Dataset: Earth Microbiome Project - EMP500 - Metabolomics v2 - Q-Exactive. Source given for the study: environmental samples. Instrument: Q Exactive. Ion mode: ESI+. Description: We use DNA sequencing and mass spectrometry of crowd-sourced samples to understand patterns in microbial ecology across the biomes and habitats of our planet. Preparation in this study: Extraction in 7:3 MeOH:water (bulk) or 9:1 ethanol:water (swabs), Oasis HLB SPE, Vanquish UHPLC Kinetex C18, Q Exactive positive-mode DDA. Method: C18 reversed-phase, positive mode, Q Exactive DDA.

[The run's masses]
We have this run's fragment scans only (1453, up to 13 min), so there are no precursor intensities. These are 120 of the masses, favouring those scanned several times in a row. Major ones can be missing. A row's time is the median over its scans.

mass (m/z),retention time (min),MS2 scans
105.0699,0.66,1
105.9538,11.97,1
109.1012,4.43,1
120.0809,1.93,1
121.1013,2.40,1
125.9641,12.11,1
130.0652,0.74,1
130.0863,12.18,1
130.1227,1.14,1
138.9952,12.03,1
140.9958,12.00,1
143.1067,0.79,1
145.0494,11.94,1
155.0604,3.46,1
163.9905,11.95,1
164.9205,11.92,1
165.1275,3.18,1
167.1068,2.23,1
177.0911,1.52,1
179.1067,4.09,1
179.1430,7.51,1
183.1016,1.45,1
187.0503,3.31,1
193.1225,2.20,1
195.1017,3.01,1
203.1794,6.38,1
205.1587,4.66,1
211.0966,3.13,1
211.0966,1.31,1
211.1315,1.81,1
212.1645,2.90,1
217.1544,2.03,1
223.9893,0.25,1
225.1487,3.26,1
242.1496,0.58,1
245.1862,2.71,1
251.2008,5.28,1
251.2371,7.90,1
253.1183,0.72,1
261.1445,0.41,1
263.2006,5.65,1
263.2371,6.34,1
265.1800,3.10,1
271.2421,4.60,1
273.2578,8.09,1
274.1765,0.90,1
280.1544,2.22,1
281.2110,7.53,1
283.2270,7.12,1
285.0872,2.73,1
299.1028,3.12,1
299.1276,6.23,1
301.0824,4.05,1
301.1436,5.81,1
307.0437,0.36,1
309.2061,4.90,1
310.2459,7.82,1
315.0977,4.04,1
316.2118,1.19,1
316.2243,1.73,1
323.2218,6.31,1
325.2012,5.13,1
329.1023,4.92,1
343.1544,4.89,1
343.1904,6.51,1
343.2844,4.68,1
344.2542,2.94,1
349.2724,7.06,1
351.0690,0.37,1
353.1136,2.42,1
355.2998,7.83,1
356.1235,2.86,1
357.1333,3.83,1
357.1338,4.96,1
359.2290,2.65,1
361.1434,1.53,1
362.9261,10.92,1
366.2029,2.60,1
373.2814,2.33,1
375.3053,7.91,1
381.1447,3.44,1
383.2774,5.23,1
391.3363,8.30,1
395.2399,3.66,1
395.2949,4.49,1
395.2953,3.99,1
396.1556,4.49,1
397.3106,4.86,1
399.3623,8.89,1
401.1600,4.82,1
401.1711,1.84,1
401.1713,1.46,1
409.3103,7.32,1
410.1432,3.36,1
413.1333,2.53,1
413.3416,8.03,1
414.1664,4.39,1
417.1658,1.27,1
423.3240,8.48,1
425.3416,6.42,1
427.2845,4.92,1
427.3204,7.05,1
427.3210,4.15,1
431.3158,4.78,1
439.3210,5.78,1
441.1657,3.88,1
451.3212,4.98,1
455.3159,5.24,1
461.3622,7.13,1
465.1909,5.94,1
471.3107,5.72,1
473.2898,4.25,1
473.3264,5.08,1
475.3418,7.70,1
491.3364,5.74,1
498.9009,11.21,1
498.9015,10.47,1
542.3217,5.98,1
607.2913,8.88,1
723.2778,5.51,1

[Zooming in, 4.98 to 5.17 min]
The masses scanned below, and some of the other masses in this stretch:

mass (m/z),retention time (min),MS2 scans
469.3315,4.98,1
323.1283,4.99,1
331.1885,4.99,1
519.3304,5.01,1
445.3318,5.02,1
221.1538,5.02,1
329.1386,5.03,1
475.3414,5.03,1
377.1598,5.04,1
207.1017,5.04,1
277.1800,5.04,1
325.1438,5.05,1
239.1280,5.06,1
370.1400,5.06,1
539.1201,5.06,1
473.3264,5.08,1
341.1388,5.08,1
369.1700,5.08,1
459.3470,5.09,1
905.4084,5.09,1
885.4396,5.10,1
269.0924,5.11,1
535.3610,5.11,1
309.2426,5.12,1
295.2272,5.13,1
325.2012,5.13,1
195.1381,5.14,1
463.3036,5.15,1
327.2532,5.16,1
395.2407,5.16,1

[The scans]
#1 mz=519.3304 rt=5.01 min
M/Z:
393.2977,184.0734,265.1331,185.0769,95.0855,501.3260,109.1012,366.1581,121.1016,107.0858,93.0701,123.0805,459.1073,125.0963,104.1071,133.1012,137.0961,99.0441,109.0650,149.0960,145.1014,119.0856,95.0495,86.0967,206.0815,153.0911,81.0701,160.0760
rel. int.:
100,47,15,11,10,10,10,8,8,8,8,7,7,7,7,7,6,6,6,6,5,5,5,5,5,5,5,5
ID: By mass alone: 149.0960 C10H13O+, 137.0961 C9H13O+, 125.0963 C8H13O+, 123.0805 C8H11O+, 119.0856 C9H11+, 109.1012 C8H13+, 109.0650 C7H9O+, 107.0858 C8H11+, 104.1071 C5H14NO+, 99.0441 C5H7O2+, 95.0855 C7H11+, 95.0495 C6H7O+, 93.0701 C7H9+.

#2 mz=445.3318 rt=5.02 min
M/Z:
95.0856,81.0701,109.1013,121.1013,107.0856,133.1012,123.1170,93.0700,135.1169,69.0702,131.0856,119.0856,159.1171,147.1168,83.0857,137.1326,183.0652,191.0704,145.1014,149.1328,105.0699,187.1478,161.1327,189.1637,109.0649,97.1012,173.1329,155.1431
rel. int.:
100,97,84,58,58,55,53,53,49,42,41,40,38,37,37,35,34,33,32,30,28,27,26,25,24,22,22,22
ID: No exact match. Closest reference: Ergosterol peroxide, CC(C)C(C)C=CC(C)C1CCC2C1(C)CCC1C23C=CC2(CC(O)CCC12C)OO3 ([M+H]+ 429.3363), shifted by +15.9949 (+O). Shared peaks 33, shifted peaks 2. Likely C28H44O4, observed as [M+H]+. The link is tentative.
Annotated peaks: 69.0702 C5H9+ | 81.0701 C6H9+ | 83.0857 C6H11+ | 93.0700 C7H9+ | 95.0856 C7H11+ | 97.1012 C7H13+ | 105.0699 C8H9+ | 107.0856 C8H11+ | 109.0649 C7H9O+ | 109.1013 C8H13+ | 119.0856 C9H11+ | 123.1170 C9H15+ | 131.0856 C10H11+ | 137.1326 C10H17+ | 149.1328 C11H17+ | 159.1171 C12H15+ | 161.1327 C12H17+ | 173.1329 C13H17+ | 187.1478 C14H19+

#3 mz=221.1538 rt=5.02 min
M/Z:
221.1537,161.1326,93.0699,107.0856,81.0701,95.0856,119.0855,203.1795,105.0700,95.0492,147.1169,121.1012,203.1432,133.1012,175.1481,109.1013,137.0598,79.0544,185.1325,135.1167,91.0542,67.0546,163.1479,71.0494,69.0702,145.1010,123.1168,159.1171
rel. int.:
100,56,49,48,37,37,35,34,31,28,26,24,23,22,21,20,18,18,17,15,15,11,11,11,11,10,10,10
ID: Composition C14H21O2+; not identified further.
Annotated peaks: 67.0546 C5H7+ | 69.0702 C5H9+ | 71.0494 C4H7O+ | 79.0544 C6H7+ | 81.0701 C6H9+ | 91.0542 C7H7+ | 93.0699 C7H9+ | 95.0492 C6H7O+ | 95.0856 C7H11+ | 105.0700 C8H9+ | 107.0856 C8H11+ | 109.1013 C8H13+ | 119.0855 C9H11+ | 123.1168 C9H15+ (loss of C5H6O2) | 137.0598 C8H9O2+ (loss of C6H12) | 159.1171 C12H15+ (loss of C2H6O2) | 161.1326 C12H17+ (loss of C2H4O2) | 163.1479 C12H19+ (loss of C2H2O2) | 175.1481 C13H19+ (loss of CH2O2) | 185.1325 C14H17+ (loss of 2 H2O) | 203.1432 C14H19O+ (loss of H2O) | 221.1537 precursor

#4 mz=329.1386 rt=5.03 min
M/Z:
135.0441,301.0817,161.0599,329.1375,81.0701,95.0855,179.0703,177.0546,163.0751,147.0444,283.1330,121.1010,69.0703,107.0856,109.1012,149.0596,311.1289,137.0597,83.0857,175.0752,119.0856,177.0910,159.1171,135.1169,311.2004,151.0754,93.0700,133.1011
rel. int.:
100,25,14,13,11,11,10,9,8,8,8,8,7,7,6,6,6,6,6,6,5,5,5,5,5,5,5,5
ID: Composition C19H21O5+; not identified further.
Annotated peaks: 69.0703 C5H9+ | 81.0701 C6H9+ | 83.0857 C6H11+ | 93.0700 C7H9+ | 95.0855 C7H11+ | 107.0856 C8H11+ | 109.1012 C8H13+ | 119.0856 C9H11+ | 135.0441 C8H7O2+ | 137.0597 C8H9O2+ | 147.0444 C9H7O2+ | 149.0596 C9H9O2+ | 151.0754 C9H11O2+ | 159.1171 C12H15+ | 161.0599 C10H9O2+ | 163.0751 C10H11O2+ | 175.0752 C11H11O2+ | 177.0546 C10H9O3+ | 177.0910 C11H13O2+ | 179.0703 C10H11O3+ | 283.1330 C18H19O3+ (loss of CH2O2) | 311.1289 C19H19O4+ (loss of H2O) | 329.1375 precursor

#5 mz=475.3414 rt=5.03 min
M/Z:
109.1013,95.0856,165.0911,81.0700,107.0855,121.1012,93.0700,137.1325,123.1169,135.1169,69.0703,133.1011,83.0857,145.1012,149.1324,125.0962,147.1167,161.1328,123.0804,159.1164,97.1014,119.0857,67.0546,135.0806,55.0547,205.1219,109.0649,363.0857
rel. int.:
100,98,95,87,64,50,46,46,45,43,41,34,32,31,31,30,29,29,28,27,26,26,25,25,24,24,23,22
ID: Tentative composition C29H47O5+.
Annotated peaks: 55.0547 C4H7+ | 67.0546 C5H7+ | 69.0703 C5H9+ | 81.0700 C6H9+ | 83.0857 C6H11+ | 93.0700 C7H9+ | 95.0856 C7H11+ | 97.1014 C7H13+ | 107.0855 C8H11+ | 109.0649 C7H9O+ | 109.1013 C8H13+ | 119.0857 C9H11+ | 123.0804 C8H11O+ | 123.1169 C9H15+ | 125.0962 C8H13O+ | 135.0806 C9H11O+ | 137.1325 C10H17+ | 149.1324 C11H17+ | 159.1164 C12H15+ | 161.1328 C12H17+ | 165.0911 C10H13O2+ | 205.1219 C13H17O2+

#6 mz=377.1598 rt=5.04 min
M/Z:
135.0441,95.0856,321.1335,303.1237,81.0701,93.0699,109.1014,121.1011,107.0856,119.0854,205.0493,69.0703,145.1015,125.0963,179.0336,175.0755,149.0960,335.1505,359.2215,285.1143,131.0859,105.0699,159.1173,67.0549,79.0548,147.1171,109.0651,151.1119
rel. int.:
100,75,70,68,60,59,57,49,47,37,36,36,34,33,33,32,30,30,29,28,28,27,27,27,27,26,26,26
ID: Likely formula C20H24O7 ([M+H]+, ion C20H25O7+).
Annotated peaks: 67.0549 C5H7+ | 69.0703 C5H9+ | 79.0548 C6H7+ | 81.0701 C6H9+ | 93.0699 C7H9+ | 95.0856 C7H11+ | 105.0699 C8H9+ | 107.0856 C8H11+ | 109.0651 C7H9O+ | 109.1014 C8H13+ | 119.0854 C9H11+ | 125.0963 C8H13O+ | 131.0859 C10H11+ | 135.0441 C8H7O2+ | 149.0960 C10H13O+ | 151.1119 C10H15O+ | 159.1173 C12H15+ | 175.0755 C11H11O2+ | 179.0336 C9H7O4+ | 205.0493 C11H9O4+ | 303.1237 C17H19O5+ (loss of C3H6O2) | 321.1335 C17H21O6+ (loss of C3H4O)

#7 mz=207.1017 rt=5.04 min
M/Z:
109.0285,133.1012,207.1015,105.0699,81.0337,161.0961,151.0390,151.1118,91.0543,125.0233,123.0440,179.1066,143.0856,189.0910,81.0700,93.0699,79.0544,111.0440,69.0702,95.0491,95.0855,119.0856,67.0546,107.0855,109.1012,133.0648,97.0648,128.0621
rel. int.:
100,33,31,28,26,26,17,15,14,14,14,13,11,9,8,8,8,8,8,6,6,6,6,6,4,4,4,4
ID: Composition C12H15O3+; not identified further.
Annotated peaks: 67.0546 C5H7+ | 69.0702 C5H9+ | 79.0544 C6H7+ | 81.0337 C5H5O+ | 81.0700 C6H9+ | 91.0543 C7H7+ | 93.0699 C7H9+ | 95.0491 C6H7O+ | 95.0855 C7H11+ | 105.0699 C8H9+ | 107.0855 C8H11+ | 109.0285 C6H5O2+ (loss of C6H10O) | 109.1012 C8H13+ (loss of C4H2O3) | 111.0440 C6H7O2+ (loss of C6H8O) | 119.0856 C9H11+ (loss of C3H4O3) | 123.0440 C7H7O2+ (loss of C5H8O) | 125.0233 C6H5O3+ (loss of C6H10) | 133.0648 C9H9O+ (loss of C3H6O2) | 143.0856 C11H11+ (loss of CH2O2 + H2O) | 151.0390 C8H7O3+ (loss of C4H8) | 151.1118 C10H15O+ (loss of C2O2) | 161.0961 C11H13O+ (loss of CH2O2) | 179.1066 C11H15O2+ (loss of CO) | 189.0910 C12H13O2+ (loss of H2O) | 207.1015 precursor

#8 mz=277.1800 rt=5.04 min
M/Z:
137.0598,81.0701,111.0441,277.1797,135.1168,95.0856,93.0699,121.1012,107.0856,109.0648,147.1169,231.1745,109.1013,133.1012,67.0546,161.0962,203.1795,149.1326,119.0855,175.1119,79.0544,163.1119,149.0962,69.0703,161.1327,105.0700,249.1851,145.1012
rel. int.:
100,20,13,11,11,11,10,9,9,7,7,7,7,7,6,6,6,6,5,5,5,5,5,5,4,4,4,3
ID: Composition C17H25O3+; not identified further.
Annotated peaks: 67.0546 C5H7+ | 69.0703 C5H9+ | 79.0544 C6H7+ | 81.0701 C6H9+ | 93.0699 C7H9+ | 95.0856 C7H11+ | 107.0856 C8H11+ | 109.0648 C7H9O+ | 109.1013 C8H13+ | 111.0441 C6H7O2+ | 119.0855 C9H11+ | 137.0598 C8H9O2+ | 149.0962 C10H13O+ | 149.1326 C11H17+ | 161.0962 C11H13O+ | 161.1327 C12H17+ | 163.1119 C11H15O+ | 175.1119 C12H15O+ | 203.1795 C15H23+ (loss of C2H2O3) | 231.1745 C16H23O+ (loss of CH2O2) | 277.1797 precursor

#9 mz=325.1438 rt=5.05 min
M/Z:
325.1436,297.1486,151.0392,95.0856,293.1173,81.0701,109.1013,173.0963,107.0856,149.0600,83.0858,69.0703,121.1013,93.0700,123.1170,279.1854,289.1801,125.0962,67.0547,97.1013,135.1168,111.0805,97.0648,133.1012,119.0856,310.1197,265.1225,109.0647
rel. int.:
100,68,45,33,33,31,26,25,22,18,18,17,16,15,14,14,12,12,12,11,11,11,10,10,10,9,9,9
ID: Tentative composition C20H21O4+.
Annotated peaks: 67.0547 C5H7+ | 69.0703 C5H9+ | 81.0701 C6H9+ | 83.0858 C6H11+ | 93.0700 C7H9+ | 95.0856 C7H11+ | 97.0648 C6H9O+ | 97.1013 C7H13+ | 107.0856 C8H11+ | 109.0647 C7H9O+ | 109.1013 C8H13+ | 111.0805 C7H11O+ | 119.0856 C9H11+ | 123.1170 C9H15+ | 125.0962 C8H13O+ | 149.0600 C9H9O2+ | 151.0392 C8H7O3+ | 173.0963 C12H13O+ | 265.1225 C18H17O2+ (loss of C2H4O2) | 293.1173 C19H17O3+ (loss of CH4O) | 297.1486 C19H21O3+ (loss of CO) | 310.1197 C19H18O4+• | 325.1436 precursor

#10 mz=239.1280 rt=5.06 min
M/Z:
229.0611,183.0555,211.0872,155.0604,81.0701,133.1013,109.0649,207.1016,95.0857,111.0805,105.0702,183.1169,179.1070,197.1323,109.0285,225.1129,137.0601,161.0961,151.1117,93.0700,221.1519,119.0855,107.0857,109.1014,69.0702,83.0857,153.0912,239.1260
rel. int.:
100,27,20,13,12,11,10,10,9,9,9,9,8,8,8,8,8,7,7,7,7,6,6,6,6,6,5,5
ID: Composition C13H19O4+; not identified further. This scan alone may not settle the call. Some main peaks are unassigned, so the spectrum may be mixed.

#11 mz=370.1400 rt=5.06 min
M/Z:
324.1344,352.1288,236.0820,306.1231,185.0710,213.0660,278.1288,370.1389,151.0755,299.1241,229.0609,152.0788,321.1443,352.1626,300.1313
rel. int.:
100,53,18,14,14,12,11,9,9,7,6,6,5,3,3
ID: Likely formula C19H19N3O5 ([M+H]+, ion C19H20N3O5+).
Annotated peaks: 151.0755 C9H11O2+ | 185.0710 C11H9N2O+ | 213.0660 C12H9N2O2+ | 229.0609 C12H9N2O3+ | 236.0820 C14H10N3O+ | 278.1288 C17H16N3O+ (loss of C2H4O4) | 306.1231 C18H16N3O2+ (loss of CH2O2 + H2O) | 324.1344 C18H18N3O3+ (loss of CH2O2) | 352.1288 C19H18N3O4+ (loss of H2O) | 370.1389 precursor

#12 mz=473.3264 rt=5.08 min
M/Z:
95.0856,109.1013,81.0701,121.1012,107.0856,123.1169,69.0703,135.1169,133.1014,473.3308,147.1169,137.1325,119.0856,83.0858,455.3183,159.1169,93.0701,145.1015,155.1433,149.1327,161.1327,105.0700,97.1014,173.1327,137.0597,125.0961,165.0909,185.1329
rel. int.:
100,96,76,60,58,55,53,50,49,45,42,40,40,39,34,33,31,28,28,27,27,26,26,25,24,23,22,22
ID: Composition C29H45O5+; not identified further.
Annotated peaks: 69.0703 C5H9+ | 81.0701 C6H9+ | 83.0858 C6H11+ | 93.0701 C7H9+ | 95.0856 C7H11+ | 97.1014 C7H13+ | 105.0700 C8H9+ | 107.0856 C8H11+ | 109.1013 C8H13+ | 119.0856 C9H11+ | 123.1169 C9H15+ | 125.0961 C8H13O+ | 137.0597 C8H9O2+ | 137.1325 C10H17+ | 149.1327 C11H17+ | 155.1433 C10H19O+ | 159.1169 C12H15+ | 161.1327 C12H17+ | 165.0909 C10H13O2+ | 173.1327 C13H17+ | 185.1329 C14H17+ | 473.3308 precursor

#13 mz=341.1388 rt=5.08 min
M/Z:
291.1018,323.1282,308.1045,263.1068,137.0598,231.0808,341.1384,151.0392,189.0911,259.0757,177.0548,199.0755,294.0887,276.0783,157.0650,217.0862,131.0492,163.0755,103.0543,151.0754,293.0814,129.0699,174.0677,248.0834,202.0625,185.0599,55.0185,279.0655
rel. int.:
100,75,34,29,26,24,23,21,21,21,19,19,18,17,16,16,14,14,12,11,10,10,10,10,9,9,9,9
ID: Composition C20H21O5+; not identified further.
Annotated peaks: 55.0185 C3H3O+ | 103.0543 C8H7+ | 129.0699 C10H9+ | 131.0492 C9H7O+ | 137.0598 C8H9O2+ | 151.0392 C8H7O3+ | 151.0754 C9H11O2+ | 157.0650 C11H9O+ | 163.0755 C10H11O2+ | 177.0548 C10H9O3+ | 185.0599 C12H9O2+ | 189.0911 C12H13O2+ | 199.0755 C13H11O2+ | 217.0862 C13H13O3+ | 231.0808 C17H11O+ | 259.0757 C18H11O2+ | 263.1068 C18H15O2+ (loss of C2H6O3) | 276.0783 C18H12O3+• | 279.0655 C17H11O4+ | 291.1018 C19H15O3+ | 293.0814 C18H13O4+ | 294.0887 C18H14O4+• | 308.1045 C19H16O4+• | 323.1282 C20H19O4+ (loss of H2O) | 341.1384 precursor

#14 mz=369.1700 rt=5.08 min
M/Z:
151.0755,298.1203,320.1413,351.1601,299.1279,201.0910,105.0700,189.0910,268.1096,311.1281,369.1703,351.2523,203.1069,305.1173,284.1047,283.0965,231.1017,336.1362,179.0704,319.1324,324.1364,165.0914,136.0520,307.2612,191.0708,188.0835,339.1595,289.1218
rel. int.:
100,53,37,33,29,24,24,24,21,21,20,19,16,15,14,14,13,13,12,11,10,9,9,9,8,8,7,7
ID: eudesmin, C22H26O6, [M+H-H2O]+, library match (level 2). SMILES COc1ccc(C2OCC3C(c4ccc(OC)c(OC)c4)OCC23)cc1OC. Belongs to Lignans, neolignans and related compounds / Furanoid lignans.
Annotated peaks: 151.0755 C9H11O2+ | 165.0914 C10H13O2+ | 179.0704 C10H11O3+ | 189.0910 C12H13O2+ | 191.0708 C11H11O3+ | 201.0910 C13H13O2+ | 203.1069 C13H15O2+ | 231.1017 C14H15O3+ | 268.1096 C17H16O3+• | 283.0965 C17H15O4+ (loss of C5H10O) | 284.1047 C17H16O4+• | 289.1218 C20H17O2+ | 298.1203 C18H18O4+• | 299.1279 C18H19O4+ (loss of C4H6O) | 305.1173 C20H17O3+ | 311.1281 C19H19O4+ (loss of C3H6O) | 319.1324 C21H19O3+ | 320.1413 C21H20O3+• | 324.1364 C20H20O4+• | 336.1362 C21H20O4+• | 339.1595 C21H23O4+ (loss of CH2O) | 351.1601 C22H23O4+ (loss of H2O) | 369.1703 precursor

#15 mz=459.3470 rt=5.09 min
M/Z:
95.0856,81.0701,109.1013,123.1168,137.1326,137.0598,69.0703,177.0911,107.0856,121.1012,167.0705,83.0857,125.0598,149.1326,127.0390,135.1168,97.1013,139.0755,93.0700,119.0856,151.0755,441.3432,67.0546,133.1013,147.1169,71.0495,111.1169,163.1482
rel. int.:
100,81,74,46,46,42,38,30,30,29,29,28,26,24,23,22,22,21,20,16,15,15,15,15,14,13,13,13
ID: Composition C29H47O4+; not identified further. Likely class: Prenol lipids.
Annotated peaks: 67.0546 C5H7+ | 69.0703 C5H9+ | 71.0495 C4H7O+ | 81.0701 C6H9+ | 83.0857 C6H11+ | 93.0700 C7H9+ | 95.0856 C7H11+ | 97.1013 C7H13+ | 107.0856 C8H11+ | 109.1013 C8H13+ | 111.1169 C8H15+ | 119.0856 C9H11+ | 123.1168 C9H15+ | 125.0598 C7H9O2+ | 127.0390 C6H7O3+ | 137.0598 C8H9O2+ | 137.1326 C10H17+ | 139.0755 C8H11O2+ | 149.1326 C11H17+ | 151.0755 C9H11O2+ | 163.1482 C12H19+ | 167.0705 C9H11O3+ | 177.0911 C11H13O2+

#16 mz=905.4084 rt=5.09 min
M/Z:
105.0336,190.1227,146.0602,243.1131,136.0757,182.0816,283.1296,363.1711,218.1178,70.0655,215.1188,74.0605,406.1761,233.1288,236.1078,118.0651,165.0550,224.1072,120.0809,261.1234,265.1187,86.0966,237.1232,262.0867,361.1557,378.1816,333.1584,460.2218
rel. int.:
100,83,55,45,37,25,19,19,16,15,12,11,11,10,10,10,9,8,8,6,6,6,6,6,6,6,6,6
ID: By mass alone: 136.0757 C8H10NO+, 120.0809 C8H10N+, 118.0651 C8H8N+, 86.0966 C5H12N+, 74.0605 C3H8NO+, 70.0655 C4H8N+. Commonly read as 136.0757 (tyrosine immonium), though other structures fit.

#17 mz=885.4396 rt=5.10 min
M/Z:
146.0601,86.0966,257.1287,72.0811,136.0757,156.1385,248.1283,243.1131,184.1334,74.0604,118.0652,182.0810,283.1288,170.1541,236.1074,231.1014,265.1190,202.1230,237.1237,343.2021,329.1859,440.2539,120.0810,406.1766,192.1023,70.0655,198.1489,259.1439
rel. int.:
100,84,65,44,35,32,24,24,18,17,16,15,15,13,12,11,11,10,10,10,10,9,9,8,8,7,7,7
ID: By mass alone: 170.1541 C10H20NO+, 156.1385 C9H18NO+, 136.0757 C8H10NO+, 120.0810 C8H10N+, 118.0652 C8H8N+, 86.0966 C5H12N+, 74.0604 C3H8NO+, 72.0811 C4H10N+, 70.0655 C4H8N+. Commonly read as 136.0757 (tyrosine immonium), 86.0966 (leucine or isoleucine immonium), though other structures fit.

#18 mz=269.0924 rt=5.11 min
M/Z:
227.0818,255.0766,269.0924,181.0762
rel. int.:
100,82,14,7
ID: Composition C15H13N2O3+; not identified further. Likely class: Harmala alkaloids.
Annotated peaks: 181.0762 C12H9N2+ (loss of C3H4O3) | 227.0818 C13H11N2O2+ (loss of C2H2O) | 255.0766 C14H11N2O3+ (loss of CH2) | 269.0924 precursor

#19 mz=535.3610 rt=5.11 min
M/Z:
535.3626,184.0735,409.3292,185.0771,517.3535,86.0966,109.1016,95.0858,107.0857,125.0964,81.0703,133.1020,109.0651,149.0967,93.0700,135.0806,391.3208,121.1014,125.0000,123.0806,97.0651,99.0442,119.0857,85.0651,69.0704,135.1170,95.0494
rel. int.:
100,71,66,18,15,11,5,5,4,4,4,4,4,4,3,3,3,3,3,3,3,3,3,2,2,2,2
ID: By mass alone: 149.0967 C10H13O+, 125.0964 C8H13O+, 109.1016 C8H13+, 109.0651 C7H9O+, 107.0857 C8H11+, 95.0858 C7H11+, 86.0966 C5H12N+, 81.0703 C6H9+.

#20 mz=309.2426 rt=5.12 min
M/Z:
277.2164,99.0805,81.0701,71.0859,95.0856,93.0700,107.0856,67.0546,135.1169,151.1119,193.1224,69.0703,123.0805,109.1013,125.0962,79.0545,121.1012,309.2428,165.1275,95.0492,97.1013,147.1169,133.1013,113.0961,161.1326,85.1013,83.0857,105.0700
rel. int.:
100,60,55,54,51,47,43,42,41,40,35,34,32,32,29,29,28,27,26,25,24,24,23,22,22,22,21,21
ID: Composition C19H33O3+; not identified further.
Annotated peaks: 67.0546 C5H7+ | 69.0703 C5H9+ | 71.0859 C5H11+ | 79.0545 C6H7+ | 81.0701 C6H9+ | 83.0857 C6H11+ | 85.1013 C6H13+ | 93.0700 C7H9+ | 95.0492 C6H7O+ | 95.0856 C7H11+ | 97.1013 C7H13+ | 99.0805 C6H11O+ | 105.0700 C8H9+ | 107.0856 C8H11+ | 109.1013 C8H13+ | 113.0961 C7H13O+ | 123.0805 C8H11O+ | 125.0962 C8H13O+ | 151.1119 C10H15O+ | 161.1326 C12H17+ | 165.1275 C11H17O+ | 193.1224 C12H17O2+ | 277.2164 C18H29O2+ (loss of CH4O) | 309.2428 precursor

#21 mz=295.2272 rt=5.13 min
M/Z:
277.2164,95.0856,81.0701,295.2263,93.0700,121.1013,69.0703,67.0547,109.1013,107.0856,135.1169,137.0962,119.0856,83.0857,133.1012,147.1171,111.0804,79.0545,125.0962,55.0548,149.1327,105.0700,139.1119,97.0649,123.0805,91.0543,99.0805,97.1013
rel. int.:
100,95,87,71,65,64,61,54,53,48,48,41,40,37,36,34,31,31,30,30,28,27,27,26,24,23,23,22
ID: Composition C18H31O3+; not identified further.
Annotated peaks: 55.0548 C4H7+ | 67.0547 C5H7+ | 69.0703 C5H9+ | 79.0545 C6H7+ | 81.0701 C6H9+ | 83.0857 C6H11+ | 91.0543 C7H7+ | 93.0700 C7H9+ | 95.0856 C7H11+ | 97.0649 C6H9O+ | 97.1013 C7H13+ | 99.0805 C6H11O+ | 105.0700 C8H9+ | 107.0856 C8H11+ | 109.1013 C8H13+ | 111.0804 C7H11O+ | 119.0856 C9H11+ | 123.0805 C8H11O+ | 125.0962 C8H13O+ | 137.0962 C9H13O+ | 139.1119 C9H15O+ | 149.1327 C11H17+ | 277.2164 C18H29O2+ (loss of H2O) | 295.2263 precursor

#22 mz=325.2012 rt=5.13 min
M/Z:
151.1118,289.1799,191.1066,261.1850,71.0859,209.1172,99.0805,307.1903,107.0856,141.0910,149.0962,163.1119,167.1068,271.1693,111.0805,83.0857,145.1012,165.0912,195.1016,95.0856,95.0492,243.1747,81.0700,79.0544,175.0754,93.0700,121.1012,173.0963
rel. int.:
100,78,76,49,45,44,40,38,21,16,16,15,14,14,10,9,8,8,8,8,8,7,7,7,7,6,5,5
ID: Composition C18H29O5+; not identified further.
Annotated peaks: 71.0859 C5H11+ | 79.0544 C6H7+ | 81.0700 C6H9+ | 83.0857 C6H11+ | 93.0700 C7H9+ | 95.0492 C6H7O+ | 95.0856 C7H11+ | 99.0805 C6H11O+ | 107.0856 C8H11+ | 111.0805 C7H11O+ | 141.0910 C8H13O2+ | 149.0962 C10H13O+ | 151.1118 C10H15O+ | 163.1119 C11H15O+ | 165.0912 C10H13O2+ | 167.1068 C10H15O2+ | 173.0963 C12H13O+ | 175.0754 C11H11O2+ | 191.1066 C12H15O2+ | 195.1016 C11H15O3+ | 209.1172 C12H17O3+ | 243.1747 C17H23O+ | 261.1850 C17H25O2+ (loss of CH2O2 + H2O) | 271.1693 C18H23O2+ (loss of 3 H2O) | 289.1799 C18H25O3+ (loss of 2 H2O) | 307.1903 C18H27O4+ (loss of H2O)

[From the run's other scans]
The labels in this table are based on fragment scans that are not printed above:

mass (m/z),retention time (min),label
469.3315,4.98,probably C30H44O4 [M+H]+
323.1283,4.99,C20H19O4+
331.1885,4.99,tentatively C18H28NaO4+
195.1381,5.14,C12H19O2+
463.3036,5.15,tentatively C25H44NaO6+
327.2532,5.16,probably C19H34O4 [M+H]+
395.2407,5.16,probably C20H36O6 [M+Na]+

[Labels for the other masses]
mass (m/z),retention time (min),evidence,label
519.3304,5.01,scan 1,unassigned
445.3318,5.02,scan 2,probably C28H44O4 [M+H]+
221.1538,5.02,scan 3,C14H21O2+
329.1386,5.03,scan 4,C19H21O5+
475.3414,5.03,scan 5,tentatively C29H47O5+
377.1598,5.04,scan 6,probably C20H24O7 [M+H]+
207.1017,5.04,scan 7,C12H15O3+
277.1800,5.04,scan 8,C17H25O3+
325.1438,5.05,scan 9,tentatively C20H21O4+
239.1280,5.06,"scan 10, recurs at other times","probably C13H19O4+ (the spectrum may be mixed) (perhaps background, or a peak's tail)"
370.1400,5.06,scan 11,probably C19H19N3O5 [M+H]+
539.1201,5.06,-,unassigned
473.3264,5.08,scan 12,C29H45O5+
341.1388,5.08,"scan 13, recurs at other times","C20H21O5+ (perhaps background, or a peak's tail)"
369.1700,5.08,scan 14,"putatively eudesmin, C22H26O6 [M+H-H2O]+"
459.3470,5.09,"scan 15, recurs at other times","C29H47O4+ (perhaps background, or a peak's tail)"
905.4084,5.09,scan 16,unassigned
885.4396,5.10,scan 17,unassigned
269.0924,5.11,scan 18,C15H13N2O3+
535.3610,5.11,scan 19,unassigned
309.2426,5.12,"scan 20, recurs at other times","C19H33O3+ (perhaps background, or a peak's tail)"
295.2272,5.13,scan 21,C18H31O3+
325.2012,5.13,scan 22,C18H29O5+